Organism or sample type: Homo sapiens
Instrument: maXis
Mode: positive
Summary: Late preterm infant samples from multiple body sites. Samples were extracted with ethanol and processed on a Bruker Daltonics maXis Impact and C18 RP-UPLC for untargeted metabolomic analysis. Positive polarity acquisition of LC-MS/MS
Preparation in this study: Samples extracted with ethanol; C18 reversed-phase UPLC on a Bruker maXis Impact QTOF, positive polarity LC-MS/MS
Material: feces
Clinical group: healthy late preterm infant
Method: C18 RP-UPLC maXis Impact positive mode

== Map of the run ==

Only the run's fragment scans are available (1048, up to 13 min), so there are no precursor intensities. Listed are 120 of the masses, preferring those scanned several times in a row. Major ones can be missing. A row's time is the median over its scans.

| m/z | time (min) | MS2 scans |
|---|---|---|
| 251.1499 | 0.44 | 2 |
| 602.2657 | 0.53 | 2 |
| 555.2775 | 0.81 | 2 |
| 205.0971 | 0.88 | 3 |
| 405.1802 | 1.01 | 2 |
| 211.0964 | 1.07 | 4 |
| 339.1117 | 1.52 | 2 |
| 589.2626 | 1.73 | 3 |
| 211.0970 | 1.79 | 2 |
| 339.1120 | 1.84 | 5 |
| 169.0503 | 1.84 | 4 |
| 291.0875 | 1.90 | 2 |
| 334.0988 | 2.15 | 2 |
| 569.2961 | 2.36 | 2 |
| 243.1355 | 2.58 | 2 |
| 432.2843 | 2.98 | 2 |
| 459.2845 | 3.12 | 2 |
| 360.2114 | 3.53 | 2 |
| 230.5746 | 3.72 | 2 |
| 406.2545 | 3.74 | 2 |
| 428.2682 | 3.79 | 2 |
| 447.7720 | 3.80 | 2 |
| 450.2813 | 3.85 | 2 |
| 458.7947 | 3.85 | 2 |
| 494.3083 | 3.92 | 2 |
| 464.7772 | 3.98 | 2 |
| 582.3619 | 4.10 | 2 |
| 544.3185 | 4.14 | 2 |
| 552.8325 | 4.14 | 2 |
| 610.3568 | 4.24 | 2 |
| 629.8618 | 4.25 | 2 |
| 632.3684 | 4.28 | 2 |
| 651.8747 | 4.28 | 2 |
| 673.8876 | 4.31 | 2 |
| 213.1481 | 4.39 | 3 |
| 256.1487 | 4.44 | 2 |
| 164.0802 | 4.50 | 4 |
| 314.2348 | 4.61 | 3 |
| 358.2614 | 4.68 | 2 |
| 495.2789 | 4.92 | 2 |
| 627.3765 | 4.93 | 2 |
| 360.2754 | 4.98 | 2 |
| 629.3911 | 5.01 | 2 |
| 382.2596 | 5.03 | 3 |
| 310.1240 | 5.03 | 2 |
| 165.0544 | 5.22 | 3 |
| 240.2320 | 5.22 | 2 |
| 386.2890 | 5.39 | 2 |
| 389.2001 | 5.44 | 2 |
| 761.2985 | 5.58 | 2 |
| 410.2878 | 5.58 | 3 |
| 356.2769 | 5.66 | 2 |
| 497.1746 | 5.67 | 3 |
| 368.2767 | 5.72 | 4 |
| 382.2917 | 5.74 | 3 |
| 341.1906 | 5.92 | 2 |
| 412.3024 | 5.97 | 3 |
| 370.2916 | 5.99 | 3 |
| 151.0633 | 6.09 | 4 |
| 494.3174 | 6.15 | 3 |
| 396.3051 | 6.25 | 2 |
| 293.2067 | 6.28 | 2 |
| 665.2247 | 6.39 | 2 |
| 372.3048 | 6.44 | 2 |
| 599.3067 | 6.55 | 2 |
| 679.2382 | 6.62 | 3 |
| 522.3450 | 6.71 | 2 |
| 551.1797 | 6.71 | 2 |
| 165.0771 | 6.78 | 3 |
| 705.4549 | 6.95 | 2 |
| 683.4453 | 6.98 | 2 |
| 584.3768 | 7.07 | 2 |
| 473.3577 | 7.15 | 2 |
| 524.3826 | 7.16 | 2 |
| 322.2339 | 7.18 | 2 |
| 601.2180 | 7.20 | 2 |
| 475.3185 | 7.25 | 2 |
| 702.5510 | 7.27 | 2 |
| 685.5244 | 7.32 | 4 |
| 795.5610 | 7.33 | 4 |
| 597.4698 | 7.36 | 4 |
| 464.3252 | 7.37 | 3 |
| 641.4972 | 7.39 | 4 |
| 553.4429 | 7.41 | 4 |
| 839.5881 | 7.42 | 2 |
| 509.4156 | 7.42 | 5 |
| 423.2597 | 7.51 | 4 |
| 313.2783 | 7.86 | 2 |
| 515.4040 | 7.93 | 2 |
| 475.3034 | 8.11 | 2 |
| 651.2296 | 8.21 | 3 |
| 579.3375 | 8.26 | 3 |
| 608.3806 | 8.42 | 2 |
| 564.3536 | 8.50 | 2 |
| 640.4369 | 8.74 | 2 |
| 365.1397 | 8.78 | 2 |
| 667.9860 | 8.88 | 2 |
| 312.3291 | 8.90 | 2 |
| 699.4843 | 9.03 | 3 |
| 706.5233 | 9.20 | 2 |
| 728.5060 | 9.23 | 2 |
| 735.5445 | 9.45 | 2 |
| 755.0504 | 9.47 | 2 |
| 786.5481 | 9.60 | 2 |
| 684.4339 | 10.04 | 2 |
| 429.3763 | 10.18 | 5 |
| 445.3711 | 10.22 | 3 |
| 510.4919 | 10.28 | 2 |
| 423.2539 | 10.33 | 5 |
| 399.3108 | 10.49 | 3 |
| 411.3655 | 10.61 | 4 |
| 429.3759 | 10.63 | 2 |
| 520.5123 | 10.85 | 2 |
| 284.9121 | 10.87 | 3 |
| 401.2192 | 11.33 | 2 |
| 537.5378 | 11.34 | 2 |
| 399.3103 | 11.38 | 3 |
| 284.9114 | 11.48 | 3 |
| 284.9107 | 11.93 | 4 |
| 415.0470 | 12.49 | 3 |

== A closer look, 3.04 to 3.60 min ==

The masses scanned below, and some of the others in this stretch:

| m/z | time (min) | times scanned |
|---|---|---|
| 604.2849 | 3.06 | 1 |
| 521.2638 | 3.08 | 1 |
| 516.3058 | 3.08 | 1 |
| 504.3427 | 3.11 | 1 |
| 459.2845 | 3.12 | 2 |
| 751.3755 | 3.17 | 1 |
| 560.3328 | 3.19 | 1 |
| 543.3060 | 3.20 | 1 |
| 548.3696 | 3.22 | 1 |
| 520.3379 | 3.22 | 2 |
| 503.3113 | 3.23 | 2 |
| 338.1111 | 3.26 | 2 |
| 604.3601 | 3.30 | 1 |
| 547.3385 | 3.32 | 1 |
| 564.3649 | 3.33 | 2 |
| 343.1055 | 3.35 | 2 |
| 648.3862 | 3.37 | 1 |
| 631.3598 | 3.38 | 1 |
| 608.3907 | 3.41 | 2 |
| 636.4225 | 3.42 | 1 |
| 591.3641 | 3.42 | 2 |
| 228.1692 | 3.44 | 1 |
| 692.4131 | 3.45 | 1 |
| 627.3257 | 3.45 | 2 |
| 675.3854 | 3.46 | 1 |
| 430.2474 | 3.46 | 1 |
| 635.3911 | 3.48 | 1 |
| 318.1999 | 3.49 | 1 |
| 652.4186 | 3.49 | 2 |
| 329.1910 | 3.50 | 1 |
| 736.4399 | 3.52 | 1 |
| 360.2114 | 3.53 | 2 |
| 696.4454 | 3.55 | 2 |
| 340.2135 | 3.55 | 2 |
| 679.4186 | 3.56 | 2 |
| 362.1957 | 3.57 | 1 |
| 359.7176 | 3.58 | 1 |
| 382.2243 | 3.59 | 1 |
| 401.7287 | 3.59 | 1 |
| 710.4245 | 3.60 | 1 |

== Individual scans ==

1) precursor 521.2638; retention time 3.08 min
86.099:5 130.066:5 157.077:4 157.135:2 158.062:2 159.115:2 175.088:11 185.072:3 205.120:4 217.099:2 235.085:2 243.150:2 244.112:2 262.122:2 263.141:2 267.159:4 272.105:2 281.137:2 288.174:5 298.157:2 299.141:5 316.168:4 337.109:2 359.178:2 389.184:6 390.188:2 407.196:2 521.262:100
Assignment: Tentative composition C22H42NaO12+. This ion alone may not settle the call.

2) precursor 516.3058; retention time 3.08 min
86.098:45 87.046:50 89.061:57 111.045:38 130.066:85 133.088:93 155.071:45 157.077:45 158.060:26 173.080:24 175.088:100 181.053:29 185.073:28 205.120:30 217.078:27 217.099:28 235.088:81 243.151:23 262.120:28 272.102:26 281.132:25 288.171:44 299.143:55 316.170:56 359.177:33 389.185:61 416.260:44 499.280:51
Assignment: Tentative composition C22H46NO12+. A better scan would help confirm this. (p = 0.74).
Peaks: m/z 499.280 C22H43O12+ (NH3 lost); m/z 173.080 C8H13O4+; m/z 158.060 C10H8NO+; m/z 155.071 C8H11O3+; m/z 133.088 C6H13O3+; m/z 130.066 C9H8N+; m/z 111.045 C6H7O2+; m/z 89.061 C4H9O2+; m/z 87.046 C4H7O2+; m/z 86.098 C5H12N+

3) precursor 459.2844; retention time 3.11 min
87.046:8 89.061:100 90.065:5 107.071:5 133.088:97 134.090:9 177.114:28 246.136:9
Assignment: [M+H]+ of C20H42O11, probably decaethylene glycol, OCCOCCOCCOCCOCCOCCOCCOCCOCCOCCO. (p = 0.86).
Ranked candidates for C20H42O11 [M+H]+: decaethylene glycol, OCCOCCOCCOCCOCCOCCOCCOCCOCCOCCO 86%; other 14%
Peaks: m/z 177.114 C8H17O4+ (piece *CCOCCOCCOCCO); m/z 133.088 C6H13O3+ (piece *CCOCCOCCO); m/z 107.071 C4H11O3+ (piece *OCCOCCO); m/z 89.061 C4H9O2+ (piece *CCOCCO); m/z 87.046 C4H7O2+

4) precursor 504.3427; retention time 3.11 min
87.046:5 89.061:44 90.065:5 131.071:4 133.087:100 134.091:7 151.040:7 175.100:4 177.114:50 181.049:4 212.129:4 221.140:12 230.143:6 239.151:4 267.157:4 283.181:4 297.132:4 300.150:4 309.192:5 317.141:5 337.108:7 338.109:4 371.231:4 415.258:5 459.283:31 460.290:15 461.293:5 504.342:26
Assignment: [M+NH4]+ of C22H46O11; best candidate, uncertain: CCOCCOCCOCCOCCOCCOCCOCCOCCOCCOCCO. (p = 0.57). Likely class: Organooxygen compounds. A better scan would help confirm this.
Ranked candidates for C22H46O11 [M+NH4]+: CCOCCOCCOCCOCCOCCOCCOCCOCCOCCOCCO 57%; OCCOCCOCCOCCOCCCCOCCOCCOCCOCCOCCO 3%; other 40%
Peaks: m/z 504.342 C22H50NO11+ (precursor); m/z 459.283 C20H43O11+ (C2H7N lost); m/z 371.231 C16H35O9+; m/z 239.151 C10H23O6+; m/z 221.140 C10H21O5+; m/z 212.129 C11H18NO3+; m/z 177.114 C8H17O4+; m/z 151.040 C8H7O3+; m/z 133.087 C6H13O3+; m/z 89.061 C4H9O2+; m/z 87.046 C4H7O2+

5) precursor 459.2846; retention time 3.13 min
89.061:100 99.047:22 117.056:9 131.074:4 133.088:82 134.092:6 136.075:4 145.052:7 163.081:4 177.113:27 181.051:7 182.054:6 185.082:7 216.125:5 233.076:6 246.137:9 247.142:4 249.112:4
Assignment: [M+H]+ of C20H42O11, probably decaethylene glycol, OCCOCCOCCOCCOCCOCCOCCOCCOCCOCCO. (p = 0.84).
Ranked candidates for C20H42O11 [M+H]+: decaethylene glycol, OCCOCCOCCOCCOCCOCCOCCOCCOCCOCCO 84%; other 16%
Peaks: m/z 249.112 C14H17O4+; m/z 185.082 C9H13O4+; m/z 181.051 C9H9O4+; m/z 177.113 C8H17O4+ (piece *CCOCCOCCOCCO); m/z 145.052 C6H9O4+; m/z 133.088 C6H13O3+ (piece *CCOCCOCCO); m/z 117.056 C5H9O3+; m/z 89.061 C4H9O2+ (piece *CCOCCO)

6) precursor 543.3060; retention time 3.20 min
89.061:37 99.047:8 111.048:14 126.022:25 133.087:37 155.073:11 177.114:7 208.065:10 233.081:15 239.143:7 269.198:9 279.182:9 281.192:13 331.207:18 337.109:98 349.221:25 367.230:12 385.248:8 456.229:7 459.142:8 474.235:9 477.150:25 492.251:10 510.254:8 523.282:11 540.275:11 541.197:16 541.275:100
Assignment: Tentative composition C24H47O13+. A better scan would help confirm this. Some main peaks are unassigned, so the spectrum may be mixed.

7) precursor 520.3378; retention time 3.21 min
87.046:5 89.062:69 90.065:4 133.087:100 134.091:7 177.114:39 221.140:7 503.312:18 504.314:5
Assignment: [M+NH4]+ of C22H46O12, probably undecaethylene glycol, OCCOCCOCCOCCOCCOCCOCCOCCOCCOCCOCCO. (p = 0.85). Likely class: Organooxygen compounds.
Ranked candidates for C22H46O12 [M+NH4]+: undecaethylene glycol, OCCOCCOCCOCCOCCOCCOCCOCCOCCOCCOCCO 85%; other 15%
Peaks: m/z 503.312 C22H47O12+ (NH3 lost); m/z 221.140 C10H21O5+ (piece *CCOCCOCCOCCOCCO); m/z 177.114 C8H17O4+ (piece *CCOCCOCCOCCO); m/z 133.087 C6H13O3+ (piece *CCOCCOCCO); m/z 89.062 C4H9O2+ (piece *CCOCCO); m/z 87.046 C4H7O2+

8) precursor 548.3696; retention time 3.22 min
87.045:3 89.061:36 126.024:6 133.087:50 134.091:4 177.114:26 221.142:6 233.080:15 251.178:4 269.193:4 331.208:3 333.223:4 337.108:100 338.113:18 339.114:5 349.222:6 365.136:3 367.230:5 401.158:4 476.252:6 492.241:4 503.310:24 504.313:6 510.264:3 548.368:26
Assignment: Likely formula C24H50O12 ([M+NH4]+, ion C24H54NO12+). (p = 0.73). Likely class: Organooxygen compounds. A better scan would help confirm this.
Ranked candidates for C24H50O12 [M+NH4]+: CCOCCOCCOCCOCCOCCOCCOCCOCCOCCOCCOCCO (in silico) 11%; other 89%
Peaks: m/z 548.368 C24H54NO12+ (precursor); m/z 503.310 C22H47O12+ (C2H7N lost); m/z 233.080 C13H13O4+; m/z 177.114 C8H17O4+; m/z 133.087 C6H13O3+; m/z 89.061 C4H9O2+

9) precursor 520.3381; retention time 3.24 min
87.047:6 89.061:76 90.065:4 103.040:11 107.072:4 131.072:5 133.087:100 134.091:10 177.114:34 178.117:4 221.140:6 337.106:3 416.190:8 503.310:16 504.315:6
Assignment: [M+NH4]+ of C22H46O12, probably undecaethylene glycol, OCCOCCOCCOCCOCCOCCOCCOCCOCCOCCOCCO. (p = 0.84).
Ranked candidates for C22H46O12 [M+NH4]+: undecaethylene glycol, OCCOCCOCCOCCOCCOCCOCCOCCOCCOCCOCCO 84%; other 16%
Peaks: m/z 503.310 C22H47O12+ (NH3 lost); m/z 221.140 C10H21O5+ (piece *CCOCCOCCOCCOCCO); m/z 177.114 C8H17O4+ (piece *CCOCCOCCOCCO); m/z 133.087 C6H13O3+ (piece *CCOCCOCCO); m/z 131.072 C6H11O3+; m/z 103.040 C4H7O3+; m/z 89.061 C4H9O2+ (piece *CCOCCO)

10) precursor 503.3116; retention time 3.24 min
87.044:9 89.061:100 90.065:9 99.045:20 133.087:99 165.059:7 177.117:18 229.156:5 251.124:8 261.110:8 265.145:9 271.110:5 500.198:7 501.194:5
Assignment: Comes out with scan 7, and together they fit one molecule, C22H46O12, as [M+NH4]+ there and [M+H]+ here. [M+H]+ of C22H46O12, probably undecaethylene glycol, OCCOCCOCCOCCOCCOCCOCCOCCOCCOCCOCCO. A better scan would help confirm this. (p = 0.71).
Ranked candidates for C22H46O12 [M+H]+: undecaethylene glycol, OCCOCCOCCOCCOCCOCCOCCOCCOCCOCCOCCO 71%; other 29%
Peaks: m/z 265.145 C15H21O4+; m/z 261.110 C15H17O4+; m/z 133.087 C6H13O3+ (piece *CCOCCOCCO); m/z 99.045 C5H7O2+; m/z 89.061 C4H9O2+ (piece *CCOCCO); m/z 87.044 C4H7O2+

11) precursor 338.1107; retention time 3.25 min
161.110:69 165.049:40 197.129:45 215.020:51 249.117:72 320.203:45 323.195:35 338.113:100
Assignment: Tentative composition C18H18NaO5+. The selected precursor is its M+1 isotope peak.

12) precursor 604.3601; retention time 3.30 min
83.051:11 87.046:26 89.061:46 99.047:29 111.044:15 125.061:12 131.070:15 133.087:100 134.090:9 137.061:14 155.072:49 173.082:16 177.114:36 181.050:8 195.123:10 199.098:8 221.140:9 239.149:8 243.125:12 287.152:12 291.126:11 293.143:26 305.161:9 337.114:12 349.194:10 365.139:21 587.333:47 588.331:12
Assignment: Composition C26H54NO14+; not identified further. A better scan would help confirm this. (p = 0.94).
Peaks: m/z 588.331 C25H50NO14+ (CH4 lost); m/z 587.333 C26H51O14+ (NH3 lost); m/z 305.161 C14H25O7+; m/z 287.152 C14H23O6+; m/z 243.125 C12H19O5+; m/z 239.149 C10H23O6+; m/z 221.140 C10H21O5+; m/z 199.098 C10H15O4+; m/z 195.123 C8H19O5+; m/z 181.050 C9H9O4+; m/z 177.114 C8H17O4+; m/z 173.082 C8H13O4+; m/z 155.072 C8H11O3+; m/z 137.061 C8H9O2+; m/z 133.087 C6H13O3+; m/z 131.070 C6H11O3+; m/z 125.061 C7H9O2+; m/z 111.044 C6H7O2+; m/z 89.061 C4H9O2+; m/z 87.046 C4H7O2+; m/z 83.051 C5H7O+

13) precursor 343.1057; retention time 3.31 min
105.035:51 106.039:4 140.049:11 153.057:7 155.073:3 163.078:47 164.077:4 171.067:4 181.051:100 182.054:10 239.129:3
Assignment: [M+H-H2O]+ of C15H20O10; a weak lead is COc1cc(C(=O)OCC2OC(O)C(O)C(O)C2O)cc(OC)c1O or something close to it. (p = 0.51).
Ranked candidates for C15H20O10 [M+H-H2O]+: COc1cc(C(=O)OCC2OC(O)C(O)C(O)C2O)cc(OC)c1O 30%; Benzoic acid + 1O, 2MeO, O-Hex, COc1cc(C(=O)OC2OC(CO)C(O)C(O)C2O)cc(OC)c1O 8%; COc1cc(C(=O)OC2C(O)OC(CO)C(O)C2O)cc(OC)c1O 5%; COc1cc(C(=O)OC2C(O)C(O)OC(CO)C2O)cc(OC)c1O (in silico) 4%; other 53%
Peaks: m/z 181.051 C9H9O4+; m/z 163.078 C10H11O2+; m/z 153.057 C8H9O3+; m/z 105.035 C7H5O+

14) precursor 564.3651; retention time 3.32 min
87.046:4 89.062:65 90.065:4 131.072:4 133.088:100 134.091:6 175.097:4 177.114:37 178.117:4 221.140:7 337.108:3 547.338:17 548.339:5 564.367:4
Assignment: [M+NH4]+ of C24H50O13; a weak lead is dodecaethylene glycol, OCCOCCOCCOCCOCCOCCOCCOCCOCCOCCOCCOCCO or something close to it. A better scan would help confirm this. (p = 0.58).
Ranked candidates for C24H50O13 [M+NH4]+: dodecaethylene glycol, OCCOCCOCCOCCOCCOCCOCCOCCOCCOCCOCCOCCO 38%; other 62%
Peaks: m/z 564.367 C24H54NO13+ (precursor); m/z 547.338 C24H51O13+ (NH3 lost); m/z 221.140 C10H21O5+; m/z 177.114 C8H17O4+; m/z 175.097 C8H15O4+; m/z 133.088 C6H13O3+; m/z 131.072 C6H11O3+; m/z 89.062 C4H9O2+; m/z 87.046 C4H7O2+

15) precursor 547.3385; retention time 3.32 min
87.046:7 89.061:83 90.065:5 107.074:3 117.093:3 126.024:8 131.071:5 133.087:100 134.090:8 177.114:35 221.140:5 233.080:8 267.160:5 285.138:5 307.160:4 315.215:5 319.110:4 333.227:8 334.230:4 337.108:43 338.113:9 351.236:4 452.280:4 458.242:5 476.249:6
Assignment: Appears at about the same time as scan 14, and the two masses fit one molecule, C24H50O13, as [M+NH4]+ there and [M+H]+ here. [M+H]+ of C24H50O13; best candidate, uncertain: dodecaethylene glycol, OCCOCCOCCOCCOCCOCCOCCOCCOCCOCCOCCOCCO. A better scan would help confirm this. (p = 0.53).
Ranked candidates for C24H50O13 [M+H]+: dodecaethylene glycol, OCCOCCOCCOCCOCCOCCOCCOCCOCCOCCOCCOCCO 53%; other 47%
Peaks: m/z 285.138 C14H21O6+; m/z 267.160 C15H23O4+; m/z 233.080 C13H13O4+; m/z 221.140 C10H21O5+; m/z 177.114 C8H17O4+; m/z 133.087 C6H13O3+; m/z 131.071 C6H11O3+; m/z 89.061 C4H9O2+; m/z 87.046 C4H7O2+

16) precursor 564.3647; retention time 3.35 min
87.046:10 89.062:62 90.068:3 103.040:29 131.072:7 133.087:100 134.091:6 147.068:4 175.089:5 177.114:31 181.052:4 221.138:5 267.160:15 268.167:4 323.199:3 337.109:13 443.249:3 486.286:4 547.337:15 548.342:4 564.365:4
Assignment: [M+NH4]+ of C24H50O13; a weak lead is dodecaethylene glycol, OCCOCCOCCOCCOCCOCCOCCOCCOCCOCCOCCOCCO or something close to it. A better scan would help confirm this. (p = 0.59).
Ranked candidates for C24H50O13 [M+NH4]+: dodecaethylene glycol, OCCOCCOCCOCCOCCOCCOCCOCCOCCOCCOCCOCCO 38%; other 62%
Peaks: m/z 564.365 C24H54NO13+ (precursor); m/z 547.337 C24H51O13+ (NH3 lost); m/z 267.160 C15H23O4+; m/z 221.138 C10H21O5+; m/z 177.114 C8H17O4+; m/z 133.087 C6H13O3+; m/z 131.072 C6H11O3+; m/z 103.040 C4H7O3+; m/z 89.062 C4H9O2+; m/z 87.046 C4H7O2+

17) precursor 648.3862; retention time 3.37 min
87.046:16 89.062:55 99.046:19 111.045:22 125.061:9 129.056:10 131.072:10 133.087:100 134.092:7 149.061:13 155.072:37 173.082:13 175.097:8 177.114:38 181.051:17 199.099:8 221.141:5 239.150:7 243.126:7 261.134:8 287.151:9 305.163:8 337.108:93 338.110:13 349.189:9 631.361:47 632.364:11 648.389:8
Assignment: Likely formula C28H54O15 ([M+NH4]+, ion C28H58NO15+). (p = 0.74).
Ranked candidates for C28H54O15 [M+NH4]+: O=C(O)CCCCC(=O)OCCOCCOCCOCCOCCOCCOCCOCCOCCOCCOCCO 4%; OCCOCCOCCOCCOCCOCCOC1COC2C(OCCOCCOCCOCCOCCO)COC12 (in silico) 3%; O=C(CCCCC(=O)OCCOCCOCCOCCOCCOCCO)OCCOCCOCCOCCOCCO (in silico) 3%; other 90%
Peaks: m/z 648.389 C28H58NO15+ (precursor); m/z 631.361 C28H55O15+ (NH3 lost); m/z 349.189 C16H29O8+; m/z 337.108 C20H17O5+; m/z 287.151 C14H23O6+; m/z 261.134 C12H21O6+; m/z 239.150 C10H23O6+; m/z 221.141 C10H21O5+; m/z 199.099 C10H15O4+; m/z 181.051 C9H9O4+; m/z 177.114 C8H17O4+; m/z 175.097 C8H15O4+; m/z 173.082 C8H13O4+; m/z 155.072 C8H11O3+; m/z 149.061 C9H9O2+; m/z 133.087 C6H13O3+; m/z 131.072 C6H11O3+; m/z 129.056 C6H9O3+; m/z 125.061 C7H9O2+; m/z 111.045 C6H7O2+; m/z 99.046 C5H7O2+; m/z 89.062 C4H9O2+; m/z 87.046 C4H7O2+

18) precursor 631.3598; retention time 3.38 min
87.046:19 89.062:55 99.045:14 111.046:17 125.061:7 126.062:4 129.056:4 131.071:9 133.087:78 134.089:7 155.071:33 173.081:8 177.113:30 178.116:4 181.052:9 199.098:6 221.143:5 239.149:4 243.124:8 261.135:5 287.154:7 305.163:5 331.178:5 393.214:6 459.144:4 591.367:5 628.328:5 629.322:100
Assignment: Appears at about the same time as scan 17, and together they fit one molecule, C28H54O15, as [M+NH4]+ there and [M+H]+ here. That would make the ion C28H55O15+.
Peaks: m/z 393.214 C18H33O9+; m/z 331.178 C16H27O7+; m/z 305.163 C14H25O7+; m/z 261.135 C12H21O6+; m/z 243.124 C12H19O5+; m/z 239.149 C10H23O6+; m/z 199.098 C10H15O4+; m/z 181.052 C9H9O4+; m/z 177.113 C8H17O4+; m/z 173.081 C8H13O4+; m/z 155.071 C8H11O3+; m/z 133.087 C6H13O3+; m/z 131.071 C6H11O3+; m/z 125.061 C7H9O2+; m/z 111.046 C6H7O2+; m/z 99.045 C5H7O2+; m/z 89.062 C4H9O2+

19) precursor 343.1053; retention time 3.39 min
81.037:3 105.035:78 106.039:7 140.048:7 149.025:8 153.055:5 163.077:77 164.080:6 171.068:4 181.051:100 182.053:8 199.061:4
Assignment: [M+H-H2O]+ of C15H20O10; a weak lead is COc1cc(C(=O)OCC2OC(O)C(O)C(O)C2O)cc(OC)c1O or something close to it. (p = 0.51).
Ranked candidates for C15H20O10 [M+H-H2O]+: COc1cc(C(=O)OCC2OC(O)C(O)C(O)C2O)cc(OC)c1O 30%; Benzoic acid + 1O, 2MeO, O-Hex, COc1cc(C(=O)OC2OC(CO)C(O)C(O)C2O)cc(OC)c1O 8%; COc1cc(C(=O)OC2C(O)OC(CO)C(O)C2O)cc(OC)c1O 5%; COc1cc(C(=O)OC2C(O)C(O)OC(CO)C2O)cc(OC)c1O (in silico) 4%; other 53%
Peaks: m/z 181.051 C9H9O4+; m/z 163.077 C10H11O2+; m/z 153.055 C8H9O3+; m/z 149.025 C8H5O3+; m/z 105.035 C7H5O+

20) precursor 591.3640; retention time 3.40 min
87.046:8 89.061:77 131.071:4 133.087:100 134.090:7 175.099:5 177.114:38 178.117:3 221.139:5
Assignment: C26H54O14, seen as [M+H]+; assigned to HO-PEG13-OH, OCCOCCOCCOCCOCCOCCOCCOCCOCCOCCOCCOCCOCCO. (p = 0.95).
Ranked candidates for C26H54O14 [M+H]+: HO-PEG13-OH, OCCOCCOCCOCCOCCOCCOCCOCCOCCOCCOCCOCCOCCO 95%; other 5%
Peaks: m/z 221.139 C10H21O5+ (piece *CCOCCOCCOCCOCCO); m/z 177.114 C8H17O4+ (piece *CCOCCOCCOCCO); m/z 175.099 C8H15O4+; m/z 133.087 C6H13O3+ (piece *CCOCCOCCO); m/z 131.071 C6H11O3+; m/z 89.061 C4H9O2+ (piece *CCOCCO); m/z 87.046 C4H7O2+

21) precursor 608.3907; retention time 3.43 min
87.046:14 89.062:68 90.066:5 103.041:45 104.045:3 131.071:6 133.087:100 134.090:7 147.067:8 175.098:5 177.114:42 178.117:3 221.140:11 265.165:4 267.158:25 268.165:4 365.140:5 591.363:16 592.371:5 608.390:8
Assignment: Elutes with scan 20, and the two masses fit one molecule, C26H54O14, as [M+H]+ there and [M+NH4]+ here. [M+NH4]+ of C26H54O14; best candidate, uncertain: HO-PEG13-OH, OCCOCCOCCOCCOCCOCCOCCOCCOCCOCCOCCOCCOCCO. A better scan would help confirm this. (p = 0.66).
Ranked candidates for C26H54O14 [M+NH4]+: HO-PEG13-OH, OCCOCCOCCOCCOCCOCCOCCOCCOCCOCCOCCOCCOCCO 66%; other 34%
Peaks: m/z 608.390 C26H58NO14+ (precursor); m/z 591.363 C26H55O14+ (NH3 lost); m/z 267.158 C15H23O4+; m/z 221.140 C10H21O5+; m/z 177.114 C8H17O4+; m/z 175.098 C8H15O4+; m/z 147.067 C6H11O4+; m/z 133.087 C6H13O3+; m/z 131.071 C6H11O3+; m/z 103.041 C4H7O3+; m/z 89.062 C4H9O2+; m/z 87.046 C4H7O2+

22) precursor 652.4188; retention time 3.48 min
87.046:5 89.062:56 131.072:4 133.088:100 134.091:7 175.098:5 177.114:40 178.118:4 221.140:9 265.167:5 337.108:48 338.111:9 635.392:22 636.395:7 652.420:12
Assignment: [M+NH4]+ of C28H58O15; best candidate, uncertain: HO-PEG14-OH, OCCOCCOCCOCCOCCOCCOCCOCCOCCOCCOCCOCCOCCOCCO. (p = 0.60). Likely class: Organooxygen compounds.
Ranked candidates for C28H58O15 [M+NH4]+: HO-PEG14-OH, OCCOCCOCCOCCOCCOCCOCCOCCOCCOCCOCCOCCOCCOCCO 60%; other 40%
Peaks: m/z 652.420 C28H62NO15+ (precursor); m/z 635.392 C28H59O15+ (NH3 lost); m/z 265.167 C12H25O6+; m/z 221.140 C10H21O5+; m/z 177.114 C8H17O4+; m/z 175.098 C8H15O4+; m/z 133.088 C6H13O3+; m/z 131.072 C6H11O3+; m/z 89.062 C4H9O2+; m/z 87.046 C4H7O2+

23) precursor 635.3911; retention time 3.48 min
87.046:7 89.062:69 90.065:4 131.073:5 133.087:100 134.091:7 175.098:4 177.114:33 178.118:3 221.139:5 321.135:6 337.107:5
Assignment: Comes out with scan 22, and together they fit one molecule, C28H58O15, as [M+NH4]+ there and [M+H]+ here. [M+H]+ of C28H58O15, probably HO-PEG14-OH, OCCOCCOCCOCCOCCOCCOCCOCCOCCOCCOCCOCCOCCOCCO. (p = 0.81).
Ranked candidates for C28H58O15 [M+H]+: HO-PEG14-OH, OCCOCCOCCOCCOCCOCCOCCOCCOCCOCCOCCOCCOCCOCCO 81%; other 19%
Peaks: m/z 321.135 C17H21O6+; m/z 221.139 C10H21O5+ (piece *CCOCCOCCOCCOCCO); m/z 177.114 C8H17O4+ (piece *CCOCCOCCOCCO); m/z 175.098 C8H15O4+; m/z 133.087 C6H13O3+ (piece *CCOCCOCCO); m/z 89.062 C4H9O2+ (piece *CCOCCO)

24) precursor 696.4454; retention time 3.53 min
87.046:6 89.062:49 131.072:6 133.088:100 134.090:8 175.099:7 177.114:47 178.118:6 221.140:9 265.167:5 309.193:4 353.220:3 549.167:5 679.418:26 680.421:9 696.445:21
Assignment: [M+NH4]+ of C30H62O16; best candidate, uncertain: HO-PEG15-OH, OCCOCCOCCOCCOCCOCCOCCOCCOCCOCCOCCOCCOCCOCCOCCO. A better scan would help confirm this. (p = 0.51).
Ranked candidates for C30H62O16 [M+NH4]+: HO-PEG15-OH, OCCOCCOCCOCCOCCOCCOCCOCCOCCOCCOCCOCCOCCOCCOCCO 51%; other 49%
Peaks: m/z 696.445 C30H66NO16+ (precursor); m/z 679.418 C30H63O16+ (NH3 lost); m/z 309.193 C14H29O7+; m/z 265.167 C12H25O6+; m/z 221.140 C10H21O5+; m/z 177.114 C8H17O4+; m/z 175.099 C8H15O4+; m/z 133.088 C6H13O3+; m/z 131.072 C6H11O3+; m/z 89.062 C4H9O2+; m/z 87.046 C4H7O2+

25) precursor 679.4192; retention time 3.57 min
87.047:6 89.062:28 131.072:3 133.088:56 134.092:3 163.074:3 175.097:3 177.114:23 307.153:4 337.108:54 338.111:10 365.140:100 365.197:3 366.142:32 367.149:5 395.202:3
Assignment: Elutes with scan 24, and together they fit one molecule, C30H62O16, as [M+NH4]+ there and [M+H]+ here. So this ion is probably C30H63O16+.

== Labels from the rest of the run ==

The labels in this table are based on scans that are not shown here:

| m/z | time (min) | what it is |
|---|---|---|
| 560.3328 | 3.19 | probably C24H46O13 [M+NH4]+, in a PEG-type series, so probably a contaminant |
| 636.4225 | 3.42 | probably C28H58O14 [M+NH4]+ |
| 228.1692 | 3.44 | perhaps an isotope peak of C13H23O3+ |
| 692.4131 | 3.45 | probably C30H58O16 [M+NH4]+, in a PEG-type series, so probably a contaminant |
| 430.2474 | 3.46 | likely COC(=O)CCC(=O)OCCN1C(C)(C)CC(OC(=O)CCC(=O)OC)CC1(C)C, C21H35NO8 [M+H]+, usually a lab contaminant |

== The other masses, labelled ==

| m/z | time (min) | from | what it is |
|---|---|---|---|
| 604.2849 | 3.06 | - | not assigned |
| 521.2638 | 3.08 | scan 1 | tentatively C22H42NaO12+ |
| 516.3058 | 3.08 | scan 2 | tentatively C22H46NO12+, in a PEG-type series, so probably a contaminant |
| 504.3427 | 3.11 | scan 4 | tentatively CCOCCOCCOCCOCCOCCOCCOCCOCCOCCOCCO, C22H46O11 [M+NH4]+, usually a lab contaminant |
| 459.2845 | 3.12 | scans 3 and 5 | likely decaethylene glycol, C20H42O11 [M+H]+, usually a lab contaminant |
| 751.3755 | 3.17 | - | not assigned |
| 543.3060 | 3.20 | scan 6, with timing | probably [M+H]+ of the molecule that gives 560.3328 (C24H46O13), in a PEG-type series, so probably a contaminant |
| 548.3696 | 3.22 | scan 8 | probably C24H50O12 [M+NH4]+ |
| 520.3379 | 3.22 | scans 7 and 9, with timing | probably [M+NH4]+ of the molecule that gives 503.3113 (likely undecaethylene glycol), usually a lab contaminant |
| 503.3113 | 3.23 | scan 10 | likely undecaethylene glycol, C22H46O12 [M+H]+, usually a lab contaminant |
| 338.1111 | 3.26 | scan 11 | perhaps an isotope peak of C18H18NaO5+ |
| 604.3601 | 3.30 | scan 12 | probably C26H54NO14+, in a PEG-type series, so probably a contaminant |
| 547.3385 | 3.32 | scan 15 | tentatively dodecaethylene glycol, C24H50O13 [M+H]+, usually a lab contaminant |
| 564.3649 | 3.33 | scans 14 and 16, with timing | probably [M+NH4]+ of the molecule that gives 547.3385 (tentatively dodecaethylene glycol), usually a lab contaminant |
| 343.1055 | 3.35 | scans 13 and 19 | tentatively COc1cc(C(=O)OCC2OC(O)C(O)C(O)C2O)cc(OC)c1O or an isomer, C15H20O10 [M+H-H2O]+ |
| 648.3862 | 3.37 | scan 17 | probably C28H54O15 [M+NH4]+, in a PEG-type series, so probably a contaminant |
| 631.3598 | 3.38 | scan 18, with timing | probably [M+H]+ of the molecule that gives 648.3862 (C28H54O15), in a PEG-type series, so probably a contaminant |
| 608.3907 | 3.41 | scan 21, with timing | probably [M+NH4]+ of the molecule that gives 591.3641 (HO-PEG13-OH), usually a lab contaminant |
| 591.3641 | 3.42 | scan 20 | HO-PEG13-OH, C26H54O14 [M+H]+, usually a lab contaminant |
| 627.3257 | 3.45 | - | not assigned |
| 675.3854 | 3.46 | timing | probably [M+H]+ of the molecule that gives 692.4131 (C30H58O16), in a PEG-type series, so probably a contaminant |
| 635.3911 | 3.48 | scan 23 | likely HO-PEG14-OH, C28H58O15 [M+H]+, usually a lab contaminant |
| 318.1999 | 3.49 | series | probably a PEG-type polymer or detergent, in a series 44.026 Da apart in neutral mass |
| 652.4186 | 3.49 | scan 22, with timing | probably [M+NH4]+ of the molecule that gives 635.3911 (likely HO-PEG14-OH), usually a lab contaminant |
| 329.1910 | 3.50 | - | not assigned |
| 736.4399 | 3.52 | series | probably a PEG-type polymer or detergent, in a series 44.026 Da apart in neutral mass |
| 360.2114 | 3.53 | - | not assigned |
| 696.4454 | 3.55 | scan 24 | tentatively HO-PEG15-OH, C30H62O16 [M+NH4]+, usually a lab contaminant |
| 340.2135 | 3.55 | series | probably a PEG-type polymer or detergent, in a series 44.026 Da apart in neutral mass |
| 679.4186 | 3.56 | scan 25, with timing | probably [M+H]+ of the molecule that gives 696.4454 (tentatively HO-PEG15-OH), usually a lab contaminant |
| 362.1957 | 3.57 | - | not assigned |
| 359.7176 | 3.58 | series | probably a PEG-type polymer or detergent, in a series 44.026 Da apart in neutral mass |
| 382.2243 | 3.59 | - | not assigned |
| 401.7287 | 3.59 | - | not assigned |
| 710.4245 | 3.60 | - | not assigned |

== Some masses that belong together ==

- At 3.19 min, 2 masses probably come from one molecule, C24H46O13, in a PEG-type series, so probably a contaminant: 560.3328 [M+NH4]+ and 543.3060 [M+H]+.
- At 3.23 min, 2 masses probably come from one molecule, likely undecaethylene glycol (C22H46O12), usually a lab contaminant: 503.3113 [M+H]+ and 520.3379 [M+NH4]+.
- At 3.32 min, 2 masses probably come from one molecule, tentatively dodecaethylene glycol (C24H50O13), usually a lab contaminant: 547.3385 [M+H]+ and 564.3649 [M+NH4]+.
- At 3.37 min, 2 masses probably come from one molecule, C28H54O15, in a PEG-type series, so probably a contaminant: 648.3862 [M+NH4]+ and 631.3598 [M+H]+.
- At 3.42 min, 2 masses probably come from one molecule, HO-PEG13-OH (C26H54O14), usually a lab contaminant: 591.3641 [M+H]+ and 608.3907 [M+NH4]+.
- At 3.45 min, 2 masses probably come from one molecule, C30H58O16, in a PEG-type series, so probably a contaminant: 692.4131 [M+NH4]+ and 675.3854 [M+H]+.
- At 3.48 min, 2 masses probably come from one molecule, likely HO-PEG14-OH (C28H58O15), usually a lab contaminant: 635.3911 [M+H]+ and 652.4186 [M+NH4]+.
- At 3.55 min, 2 masses probably come from one molecule, tentatively HO-PEG15-OH (C30H62O16), usually a lab contaminant: 696.4454 [M+NH4]+ and 679.4186 [M+H]+.